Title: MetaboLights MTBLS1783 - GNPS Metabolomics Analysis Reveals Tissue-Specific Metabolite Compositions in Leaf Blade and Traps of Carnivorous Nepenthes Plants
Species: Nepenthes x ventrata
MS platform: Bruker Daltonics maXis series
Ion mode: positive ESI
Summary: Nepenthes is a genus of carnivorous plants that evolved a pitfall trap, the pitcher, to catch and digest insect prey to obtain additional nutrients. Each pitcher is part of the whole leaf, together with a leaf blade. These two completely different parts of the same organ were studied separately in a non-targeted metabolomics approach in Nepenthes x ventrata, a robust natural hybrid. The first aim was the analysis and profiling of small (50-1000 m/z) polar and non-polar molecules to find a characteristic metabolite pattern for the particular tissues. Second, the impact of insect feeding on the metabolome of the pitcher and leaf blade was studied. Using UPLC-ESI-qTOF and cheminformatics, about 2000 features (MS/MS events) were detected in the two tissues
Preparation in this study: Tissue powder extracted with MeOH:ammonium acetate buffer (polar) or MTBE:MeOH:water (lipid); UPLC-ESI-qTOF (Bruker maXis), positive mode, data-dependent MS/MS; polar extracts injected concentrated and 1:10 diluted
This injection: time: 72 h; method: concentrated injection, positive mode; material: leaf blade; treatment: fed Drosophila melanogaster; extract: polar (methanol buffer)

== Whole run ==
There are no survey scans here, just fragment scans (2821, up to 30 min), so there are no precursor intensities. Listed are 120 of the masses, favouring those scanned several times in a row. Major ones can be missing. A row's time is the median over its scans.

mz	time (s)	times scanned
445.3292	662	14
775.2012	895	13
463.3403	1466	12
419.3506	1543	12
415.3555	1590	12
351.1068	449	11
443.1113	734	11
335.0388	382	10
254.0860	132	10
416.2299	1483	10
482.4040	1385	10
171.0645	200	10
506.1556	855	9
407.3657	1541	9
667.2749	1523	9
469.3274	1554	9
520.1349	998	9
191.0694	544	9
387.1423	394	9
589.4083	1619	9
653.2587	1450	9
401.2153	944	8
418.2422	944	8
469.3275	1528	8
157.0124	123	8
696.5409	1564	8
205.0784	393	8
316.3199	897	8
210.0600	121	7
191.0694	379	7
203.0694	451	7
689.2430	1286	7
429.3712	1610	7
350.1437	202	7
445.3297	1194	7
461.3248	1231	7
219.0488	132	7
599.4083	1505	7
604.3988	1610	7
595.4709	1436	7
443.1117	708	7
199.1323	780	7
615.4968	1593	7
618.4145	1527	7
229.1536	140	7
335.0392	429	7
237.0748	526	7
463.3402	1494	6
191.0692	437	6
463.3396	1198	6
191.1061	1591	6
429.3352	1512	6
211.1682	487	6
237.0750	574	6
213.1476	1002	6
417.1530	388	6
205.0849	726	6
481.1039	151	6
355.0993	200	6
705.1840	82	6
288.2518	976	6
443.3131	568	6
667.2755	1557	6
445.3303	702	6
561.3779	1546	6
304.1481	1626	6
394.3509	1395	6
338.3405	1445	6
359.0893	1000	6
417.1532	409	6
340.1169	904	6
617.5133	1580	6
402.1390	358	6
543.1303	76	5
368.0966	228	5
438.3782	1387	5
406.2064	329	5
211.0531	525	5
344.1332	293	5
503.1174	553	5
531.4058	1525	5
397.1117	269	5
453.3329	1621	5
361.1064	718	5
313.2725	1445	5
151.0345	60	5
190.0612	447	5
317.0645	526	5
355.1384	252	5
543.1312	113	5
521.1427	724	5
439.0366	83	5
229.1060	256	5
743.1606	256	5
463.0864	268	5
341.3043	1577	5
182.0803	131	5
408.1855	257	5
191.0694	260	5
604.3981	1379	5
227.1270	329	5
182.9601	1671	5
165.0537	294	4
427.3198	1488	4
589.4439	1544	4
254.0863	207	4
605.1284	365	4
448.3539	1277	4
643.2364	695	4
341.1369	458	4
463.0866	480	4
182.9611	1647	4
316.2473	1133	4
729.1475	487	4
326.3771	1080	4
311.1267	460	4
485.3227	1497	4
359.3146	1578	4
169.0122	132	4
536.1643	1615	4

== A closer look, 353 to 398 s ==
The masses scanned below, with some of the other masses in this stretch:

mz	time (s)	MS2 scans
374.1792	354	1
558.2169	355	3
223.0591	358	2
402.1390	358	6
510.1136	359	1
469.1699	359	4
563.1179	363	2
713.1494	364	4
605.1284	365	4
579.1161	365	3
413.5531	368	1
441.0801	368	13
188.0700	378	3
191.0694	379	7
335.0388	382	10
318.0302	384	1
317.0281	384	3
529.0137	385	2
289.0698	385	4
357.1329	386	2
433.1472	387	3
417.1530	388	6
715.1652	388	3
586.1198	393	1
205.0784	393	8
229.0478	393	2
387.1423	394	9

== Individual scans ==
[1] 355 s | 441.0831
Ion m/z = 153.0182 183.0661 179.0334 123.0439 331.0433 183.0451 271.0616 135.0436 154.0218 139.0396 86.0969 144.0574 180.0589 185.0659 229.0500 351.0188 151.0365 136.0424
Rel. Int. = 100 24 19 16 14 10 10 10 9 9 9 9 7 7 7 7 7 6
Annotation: Small ions: 123.0439 C7H7O2+, 86.0969 C5H12N+.

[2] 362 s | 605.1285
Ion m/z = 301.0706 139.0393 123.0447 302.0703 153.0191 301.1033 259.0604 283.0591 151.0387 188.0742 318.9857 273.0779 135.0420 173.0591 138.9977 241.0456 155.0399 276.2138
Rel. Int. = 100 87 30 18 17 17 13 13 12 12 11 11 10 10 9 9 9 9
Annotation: Likely formula C31H24O13 ([M+H]+, ion C31H25O13+). A better scan would help confirm this. Estimated probability 0.71.
Peaks:
- 139.0393 = C7H7O3+
- 151.0387 = C8H7O3+
- 173.0591 = C11H9O2+
- 259.0604 = C14H11O5+
- 283.0591 = C16H11O5+
- 301.0706 = C16H13O6+

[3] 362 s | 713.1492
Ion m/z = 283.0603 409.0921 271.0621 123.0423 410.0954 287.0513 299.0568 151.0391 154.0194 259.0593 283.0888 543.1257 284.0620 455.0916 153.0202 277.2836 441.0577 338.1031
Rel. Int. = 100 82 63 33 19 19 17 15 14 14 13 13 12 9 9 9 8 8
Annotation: Best ion formula, uncertain: C34H33O15S+. A better scan would help confirm this. Estimated probability 0.78.
Peaks:
- 151.0391 = C8H7O3+
- 153.0202 = C4H9O4S+
- 259.0593 = C14H11O5+
- 271.0621 = C12H15O5S+
- 283.0603 = C16H11O5+
- 287.0513 = C19H11OS+
- 299.0568 = C13H15O6S+
- 441.0577 = C25H13O8+
- 455.0916 = C27H19O5S+
- 543.1257 = C30H23O10+

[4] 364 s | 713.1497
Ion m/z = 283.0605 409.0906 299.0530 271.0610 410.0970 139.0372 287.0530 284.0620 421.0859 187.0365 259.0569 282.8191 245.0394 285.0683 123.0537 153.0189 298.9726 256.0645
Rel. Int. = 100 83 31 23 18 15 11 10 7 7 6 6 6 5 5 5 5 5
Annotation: Likely formula C37H28O15 ([M+H]+, ion C37H29O15+). Estimated probability 0.87.
Peaks:
- 283.0605 = C16H11O5+
- 287.0530 = C15H11O6+
- 299.0530 = C16H11O6+
- 409.0906 = C22H17O8+

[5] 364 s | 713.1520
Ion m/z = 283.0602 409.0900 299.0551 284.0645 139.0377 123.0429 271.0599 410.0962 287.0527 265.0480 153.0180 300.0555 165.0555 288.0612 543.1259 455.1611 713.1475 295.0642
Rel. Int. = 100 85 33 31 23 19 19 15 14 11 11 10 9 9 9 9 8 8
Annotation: Likely formula C37H28O15 ([M+H]+, ion C37H29O15+). Estimated probability 0.88.
Peaks:
- 123.0429 = C7H7O2+
- 139.0377 = C7H7O3+
- 153.0180 = C7H5O4+
- 265.0480 = C16H9O4+
- 271.0599 = C15H11O5+
- 283.0602 = C16H11O5+
- 287.0527 = C15H11O6+
- 295.0642 = C10H15O10+
- 299.0551 = C16H11O6+
- 409.0900 = C22H17O8+
- 455.1611 = C32H23O3+
- 543.1259 = C30H23O10+
- 713.1475 = C37H29O15+ (precursor)

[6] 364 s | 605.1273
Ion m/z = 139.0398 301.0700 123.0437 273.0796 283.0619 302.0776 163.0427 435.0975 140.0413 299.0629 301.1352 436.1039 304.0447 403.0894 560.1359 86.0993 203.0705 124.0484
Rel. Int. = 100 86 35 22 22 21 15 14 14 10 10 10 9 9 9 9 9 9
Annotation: Best ion formula, uncertain: C31H25O13+. A better scan would help confirm this.

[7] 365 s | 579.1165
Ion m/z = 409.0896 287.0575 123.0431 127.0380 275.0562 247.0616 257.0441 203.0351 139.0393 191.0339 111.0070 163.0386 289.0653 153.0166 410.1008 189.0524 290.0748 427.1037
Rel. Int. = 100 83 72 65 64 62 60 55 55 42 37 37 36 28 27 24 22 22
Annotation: Small ions: 139.0393 C7H7O3+, 111.0070 C5H3O3+.

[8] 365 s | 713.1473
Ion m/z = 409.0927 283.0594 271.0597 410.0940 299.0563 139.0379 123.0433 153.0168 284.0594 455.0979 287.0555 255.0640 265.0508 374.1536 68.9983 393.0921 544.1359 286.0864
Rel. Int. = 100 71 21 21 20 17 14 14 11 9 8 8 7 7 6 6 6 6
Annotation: Likely formula C37H28O15 ([M+H]+, ion C37H29O15+).

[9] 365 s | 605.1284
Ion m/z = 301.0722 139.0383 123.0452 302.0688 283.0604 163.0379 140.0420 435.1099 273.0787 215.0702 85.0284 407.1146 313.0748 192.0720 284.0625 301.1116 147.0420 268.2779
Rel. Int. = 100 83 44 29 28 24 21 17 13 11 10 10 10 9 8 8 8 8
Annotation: Best ion formula, uncertain: C31H25O13+. A better scan would help confirm this.

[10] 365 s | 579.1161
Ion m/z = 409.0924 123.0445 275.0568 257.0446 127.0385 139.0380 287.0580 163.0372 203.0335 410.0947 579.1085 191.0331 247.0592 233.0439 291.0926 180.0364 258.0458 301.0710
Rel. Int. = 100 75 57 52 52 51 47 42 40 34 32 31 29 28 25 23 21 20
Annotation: Small ions: 127.0385 C6H7O3+, 123.0445 C7H7O2+.

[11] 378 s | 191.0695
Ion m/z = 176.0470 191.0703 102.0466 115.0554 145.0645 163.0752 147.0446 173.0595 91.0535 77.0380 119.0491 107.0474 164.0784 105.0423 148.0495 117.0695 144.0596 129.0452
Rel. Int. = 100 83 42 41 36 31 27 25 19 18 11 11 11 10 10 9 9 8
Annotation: Likely formula C11H10O3 ([M+H]+, ion C11H11O3+). Estimated probability 0.97.
Peaks:
- 77.0380 = C6H5+
- 91.0535 = C7H7+
- 102.0466 = C8H6+•
- 117.0695 = C9H9+
- 119.0491 = C8H7O+
- 145.0645 = C10H9O+
- 163.0752 = C10H11O2+
- 173.0595 = C11H9O2+
- 176.0470 = C10H8O3+•
- 191.0703 = C11H11O3+ (precursor)

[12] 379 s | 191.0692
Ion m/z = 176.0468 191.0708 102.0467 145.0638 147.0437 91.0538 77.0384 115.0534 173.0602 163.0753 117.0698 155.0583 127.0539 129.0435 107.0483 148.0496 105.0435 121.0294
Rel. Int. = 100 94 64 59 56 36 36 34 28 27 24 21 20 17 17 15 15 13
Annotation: The ion is C11H11O3+. Estimated probability 1.00.
Peaks:
- 77.0384 = C6H5+
- 91.0538 = C7H7+
- 102.0467 = C8H6+•
- 107.0483 = C7H7O+
- 115.0534 = C9H7+
- 117.0698 = C9H9+
- 127.0539 = C10H7+
- 145.0638 = C10H9O+
- 147.0437 = C9H7O2+
- 163.0753 = C10H11O2+
- 176.0468 = C10H8O3+•
- 191.0708 = C11H11O3+ (precursor)

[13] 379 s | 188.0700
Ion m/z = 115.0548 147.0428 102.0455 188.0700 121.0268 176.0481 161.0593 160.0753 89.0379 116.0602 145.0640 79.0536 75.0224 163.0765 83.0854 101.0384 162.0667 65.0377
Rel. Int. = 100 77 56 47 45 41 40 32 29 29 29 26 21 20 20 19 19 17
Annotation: The ion is C11H10NO2+. Estimated probability 0.96.
Peaks:
- 65.0377 = C5H5+
- 79.0536 = C6H7+
- 89.0379 = C7H5+
- 101.0384 = C8H5+
- 102.0455 = C8H6+•
- 115.0548 = C9H7+
- 145.0640 = C10H9O+
- 147.0428 = C9H7O2+
- 160.0753 = C10H10NO+
- 161.0593 = C10H9O2+
- 162.0667 = C10H10O2+•
- 188.0700 = C11H10NO2+ (precursor)

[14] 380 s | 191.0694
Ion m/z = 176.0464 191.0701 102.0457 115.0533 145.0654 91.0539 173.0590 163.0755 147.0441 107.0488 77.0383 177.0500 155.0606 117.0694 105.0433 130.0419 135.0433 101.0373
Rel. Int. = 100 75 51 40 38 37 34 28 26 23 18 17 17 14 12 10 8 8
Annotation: The ion is C11H11O3+. Estimated probability 1.00.
Peaks:
- 77.0383 = C6H5+
- 91.0539 = C7H7+
- 101.0373 = C8H5+
- 102.0457 = C8H6+•
- 107.0488 = C7H7O+
- 115.0533 = C9H7+
- 117.0694 = C9H9+
- 135.0433 = C8H7O2+
- 147.0441 = C9H7O2+
- 163.0755 = C10H11O2+
- 173.0590 = C11H9O2+
- 176.0464 = C10H8O3+•
- 191.0701 = C11H11O3+ (precursor)

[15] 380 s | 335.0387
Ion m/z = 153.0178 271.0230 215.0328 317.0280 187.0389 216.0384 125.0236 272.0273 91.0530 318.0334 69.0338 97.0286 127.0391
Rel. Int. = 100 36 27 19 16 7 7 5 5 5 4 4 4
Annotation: Likely formula C15H10O9 ([M+H]+, ion C15H11O9+). Estimated probability 0.98.
Peaks:
- 69.0338 = C4H5O+
- 91.0530 = C7H7+
- 97.0286 = C5H5O2+
- 125.0236 = C6H5O3+
- 153.0178 = C7H5O4+
- 187.0389 = C11H7O3+
- 215.0328 = C12H7O4+
- 317.0280 = C15H9O8+

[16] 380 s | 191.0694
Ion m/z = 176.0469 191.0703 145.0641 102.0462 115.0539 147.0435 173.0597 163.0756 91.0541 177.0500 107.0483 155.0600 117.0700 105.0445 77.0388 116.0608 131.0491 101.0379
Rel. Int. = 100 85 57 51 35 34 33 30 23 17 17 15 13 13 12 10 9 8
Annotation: Likely formula C11H10O3 ([M+H]+, ion C11H11O3+). Estimated probability 0.97.
Peaks:
- 77.0388 = C6H5+
- 91.0541 = C7H7+
- 101.0379 = C8H5+
- 102.0462 = C8H6+•
- 107.0483 = C7H7O+
- 115.0539 = C9H7+
- 117.0700 = C9H9+
- 131.0491 = C9H7O+
- 145.0641 = C10H9O+
- 147.0435 = C9H7O2+
- 163.0756 = C10H11O2+
- 173.0597 = C11H9O2+
- 176.0469 = C10H8O3+•
- 191.0703 = C11H11O3+ (precursor)

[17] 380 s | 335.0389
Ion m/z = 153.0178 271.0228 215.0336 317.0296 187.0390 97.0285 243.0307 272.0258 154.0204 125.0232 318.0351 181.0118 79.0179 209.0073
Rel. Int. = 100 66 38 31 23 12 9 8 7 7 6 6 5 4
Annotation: Likely formula C15H10O9 ([M+H]+, ion C15H11O9+). Estimated probability 0.99.
Peaks:
- 79.0179 = C5H3O+
- 97.0285 = C5H5O2+
- 125.0232 = C6H5O3+
- 153.0178 = C7H5O4+
- 181.0118 = C8H5O5+
- 187.0390 = C11H7O3+
- 209.0073 = C9H5O6+
- 215.0336 = C12H7O4+
- 317.0296 = C15H9O8+

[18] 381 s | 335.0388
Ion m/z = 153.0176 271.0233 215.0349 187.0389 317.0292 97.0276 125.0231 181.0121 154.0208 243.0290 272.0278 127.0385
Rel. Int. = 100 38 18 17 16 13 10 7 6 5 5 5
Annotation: Likely formula C15H10O9 ([M+H]+, ion C15H11O9+). Estimated probability 0.99.
Peaks:
- 97.0276 = C5H5O2+
- 125.0231 = C6H5O3+
- 153.0176 = C7H5O4+
- 181.0121 = C8H5O5+
- 187.0389 = C11H7O3+
- 243.0290 = C13H7O5+
- 317.0292 = C15H9O8+

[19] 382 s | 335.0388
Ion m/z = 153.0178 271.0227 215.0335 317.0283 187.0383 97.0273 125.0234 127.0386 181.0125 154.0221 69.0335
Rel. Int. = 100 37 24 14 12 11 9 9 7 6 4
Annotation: Likely formula C15H10O9 ([M+H]+, ion C15H11O9+). Estimated probability 1.00.
Peaks:
- 69.0335 = C4H5O+
- 97.0273 = C5H5O2+
- 125.0234 = C6H5O3+
- 153.0178 = C7H5O4+
- 181.0125 = C8H5O5+
- 187.0383 = C11H7O3+
- 215.0335 = C12H7O4+
- 317.0283 = C15H9O8+

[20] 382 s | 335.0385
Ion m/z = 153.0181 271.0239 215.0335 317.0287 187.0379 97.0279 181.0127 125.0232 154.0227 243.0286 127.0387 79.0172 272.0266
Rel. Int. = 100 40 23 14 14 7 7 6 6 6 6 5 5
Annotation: Likely formula C15H10O9 ([M+H]+, ion C15H11O9+). Estimated probability 1.00.
Peaks:
- 79.0172 = C5H3O+
- 97.0279 = C5H5O2+
- 125.0232 = C6H5O3+
- 153.0181 = C7H5O4+
- 181.0127 = C8H5O5+
- 187.0379 = C11H7O3+
- 215.0335 = C12H7O4+
- 243.0286 = C13H7O5+
- 317.0287 = C15H9O8+

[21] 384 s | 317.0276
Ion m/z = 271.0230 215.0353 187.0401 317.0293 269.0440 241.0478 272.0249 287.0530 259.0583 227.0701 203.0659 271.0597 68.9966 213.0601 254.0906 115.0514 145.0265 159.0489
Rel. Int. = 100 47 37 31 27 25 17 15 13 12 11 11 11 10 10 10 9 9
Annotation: Elutes with scan 15, and together they fit one molecule, C15H10O9, as [M+H]+ there and [M+H-H2O]+ here. The ion is then C15H9O8+.

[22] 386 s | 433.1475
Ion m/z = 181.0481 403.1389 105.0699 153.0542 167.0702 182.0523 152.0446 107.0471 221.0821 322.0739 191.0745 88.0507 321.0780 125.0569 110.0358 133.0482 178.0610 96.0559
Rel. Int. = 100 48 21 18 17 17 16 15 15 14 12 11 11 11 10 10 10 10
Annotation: The ion is C22H25O9+. Estimated probability 0.95.
Peaks:
- 105.0699 = C8H9+
- 110.0358 = C6H6O2+•
- 133.0482 = C5H9O4+
- 153.0542 = C8H9O3+
- 167.0702 = C9H11O3+
- 178.0610 = C10H10O3+•
- 181.0481 = C9H9O4+
- 403.1389 = C21H23O8+

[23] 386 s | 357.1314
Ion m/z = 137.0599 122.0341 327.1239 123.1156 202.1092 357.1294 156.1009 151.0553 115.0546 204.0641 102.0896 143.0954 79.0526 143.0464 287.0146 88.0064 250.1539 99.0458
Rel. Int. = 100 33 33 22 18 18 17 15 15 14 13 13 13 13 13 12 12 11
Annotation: Best ion formula, uncertain: C20H21O6+. A better scan would help confirm this.

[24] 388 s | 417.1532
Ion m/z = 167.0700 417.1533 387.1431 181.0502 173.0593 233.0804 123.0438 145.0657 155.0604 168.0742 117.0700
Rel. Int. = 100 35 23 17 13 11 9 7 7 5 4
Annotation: The ion is C22H25O8+. Estimated probability 0.99.
Peaks:
- 117.0700 = C9H9+
- 123.0438 = C7H7O2+
- 167.0700 = C9H11O3+
- 173.0593 = C11H9O2+
- 233.0804 = C13H13O4+
- 387.1431 = C21H23O7+
- 417.1533 = C22H25O8+ (precursor)
Candidates for C22H26O9 [M+H-H2O]+, with the chance of each:
- Ciwujiatone, COc1cc(C(=O)C2COC(c3cc(OC)c(O)c(OC)c3)C2CO)cc(OC)c1O, p=0.34
- other, p=0.66

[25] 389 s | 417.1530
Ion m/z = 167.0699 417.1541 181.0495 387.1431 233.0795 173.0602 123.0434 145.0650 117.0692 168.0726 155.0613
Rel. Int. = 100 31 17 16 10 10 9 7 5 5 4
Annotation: The ion is C22H25O8+. Estimated probability 0.99.
Peaks:
- 117.0692 = C9H9+
- 123.0434 = C7H7O2+
- 145.0650 = C10H9O+
- 167.0699 = C9H11O3+
- 181.0495 = C9H9O4+
- 233.0795 = C13H13O4+
- 387.1431 = C21H23O7+
- 417.1541 = C22H25O8+ (precursor)
Candidates for C22H26O9 [M+H-H2O]+, with the chance of each:
- Ciwujiatone, COc1cc(C(=O)C2COC(c3cc(OC)c(O)c(OC)c3)C2CO)cc(OC)c1O, p=0.34
- other, p=0.66

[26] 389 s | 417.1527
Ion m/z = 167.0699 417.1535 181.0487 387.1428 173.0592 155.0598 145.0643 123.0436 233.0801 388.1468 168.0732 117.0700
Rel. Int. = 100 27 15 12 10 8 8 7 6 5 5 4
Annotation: The ion is C22H25O8+. Estimated probability 0.99. Class: Furanoid lignans.
Peaks:
- 117.0700 = C9H9+
- 123.0436 = C7H7O2+
- 145.0643 = C10H9O+
- 167.0699 = C9H11O3+
- 173.0592 = C11H9O2+
- 181.0487 = C9H9O4+
- 233.0801 = C13H13O4+
- 387.1428 = C21H23O7+
- 417.1535 = C22H25O8+ (precursor)
Candidates for C22H26O9 [M+H-H2O]+, with the chance of each:
- Ciwujiatone, COc1cc(C(=O)C2COC(c3cc(OC)c(O)c(OC)c3)C2CO)cc(OC)c1O, p=0.34
- other, p=0.66

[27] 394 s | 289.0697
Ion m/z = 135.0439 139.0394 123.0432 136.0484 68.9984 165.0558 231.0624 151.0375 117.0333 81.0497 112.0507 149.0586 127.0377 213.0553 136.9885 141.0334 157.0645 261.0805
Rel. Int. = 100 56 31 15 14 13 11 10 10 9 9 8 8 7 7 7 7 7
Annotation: The ion is C15H13O6+. May be an in-source fragment. Estimated probability 1.00.
Peaks:
- 117.0333 = C8H5O+
- 123.0432 = C7H7O2+
- 127.0377 = C6H7O3+
- 135.0439 = C8H7O2+
- 139.0394 = C7H7O3+
- 149.0586 = C9H9O2+
- 151.0375 = C8H7O3+
- 157.0645 = C11H9O+

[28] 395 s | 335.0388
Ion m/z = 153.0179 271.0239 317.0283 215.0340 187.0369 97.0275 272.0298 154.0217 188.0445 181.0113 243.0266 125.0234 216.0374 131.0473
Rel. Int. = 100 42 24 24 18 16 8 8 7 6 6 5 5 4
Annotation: Likely formula C15H10O9 ([M+H]+, ion C15H11O9+). Estimated probability 0.98.
Peaks:
- 97.0275 = C5H5O2+
- 125.0234 = C6H5O3+
- 153.0179 = C7H5O4+
- 215.0340 = C12H7O4+
- 317.0283 = C15H9O8+

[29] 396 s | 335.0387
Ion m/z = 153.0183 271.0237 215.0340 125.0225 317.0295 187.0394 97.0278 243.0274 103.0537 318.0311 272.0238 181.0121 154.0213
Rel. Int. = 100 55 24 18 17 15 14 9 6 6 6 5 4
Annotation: Likely formula C15H10O9 ([M+H]+, ion C15H11O9+). Estimated probability 0.98.
Peaks:
- 97.0278 = C5H5O2+
- 103.0537 = C8H7+
- 125.0225 = C6H5O3+
- 153.0183 = C7H5O4+
- 181.0121 = C8H5O5+
- 215.0340 = C12H7O4+
- 243.0274 = C13H7O5+
- 317.0295 = C15H9O8+

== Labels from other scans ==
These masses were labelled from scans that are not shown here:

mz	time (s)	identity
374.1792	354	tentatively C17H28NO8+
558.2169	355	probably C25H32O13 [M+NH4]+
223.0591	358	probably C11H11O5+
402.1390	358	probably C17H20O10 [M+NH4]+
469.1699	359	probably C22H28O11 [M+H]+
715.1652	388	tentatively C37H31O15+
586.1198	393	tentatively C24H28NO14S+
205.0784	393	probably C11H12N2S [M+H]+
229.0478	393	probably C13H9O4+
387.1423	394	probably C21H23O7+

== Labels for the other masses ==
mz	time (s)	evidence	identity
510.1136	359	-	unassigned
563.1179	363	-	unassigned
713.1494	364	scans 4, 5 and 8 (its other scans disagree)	probably C37H28O15 [M+H]+
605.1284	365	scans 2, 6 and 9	probably C31H24O13 [M+H]+
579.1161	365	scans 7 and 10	unassigned
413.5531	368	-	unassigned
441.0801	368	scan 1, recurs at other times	unassigned (perhaps background, or a peak's tail)
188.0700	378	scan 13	C11H10NO2+
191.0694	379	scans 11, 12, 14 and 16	probably C11H10O3 [M+H]+
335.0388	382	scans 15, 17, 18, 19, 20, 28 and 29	probably C15H10O9 [M+H]+
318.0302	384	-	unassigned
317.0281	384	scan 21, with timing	probably [M+H-H2O]+ of the molecule that gives 335.0388 (C15H10O9)
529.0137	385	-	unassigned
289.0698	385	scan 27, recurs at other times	C15H13O6+ (perhaps background, or a peak's tail)
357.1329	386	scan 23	tentatively C20H21O6+
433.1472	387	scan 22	C22H25O9+
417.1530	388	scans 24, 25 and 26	C22H25O8+

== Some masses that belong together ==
- At 382 s, 2 masses probably come from one molecule, C15H10O9: 335.0388 [M+H]+ and 317.0281 [M+H-H2O]+.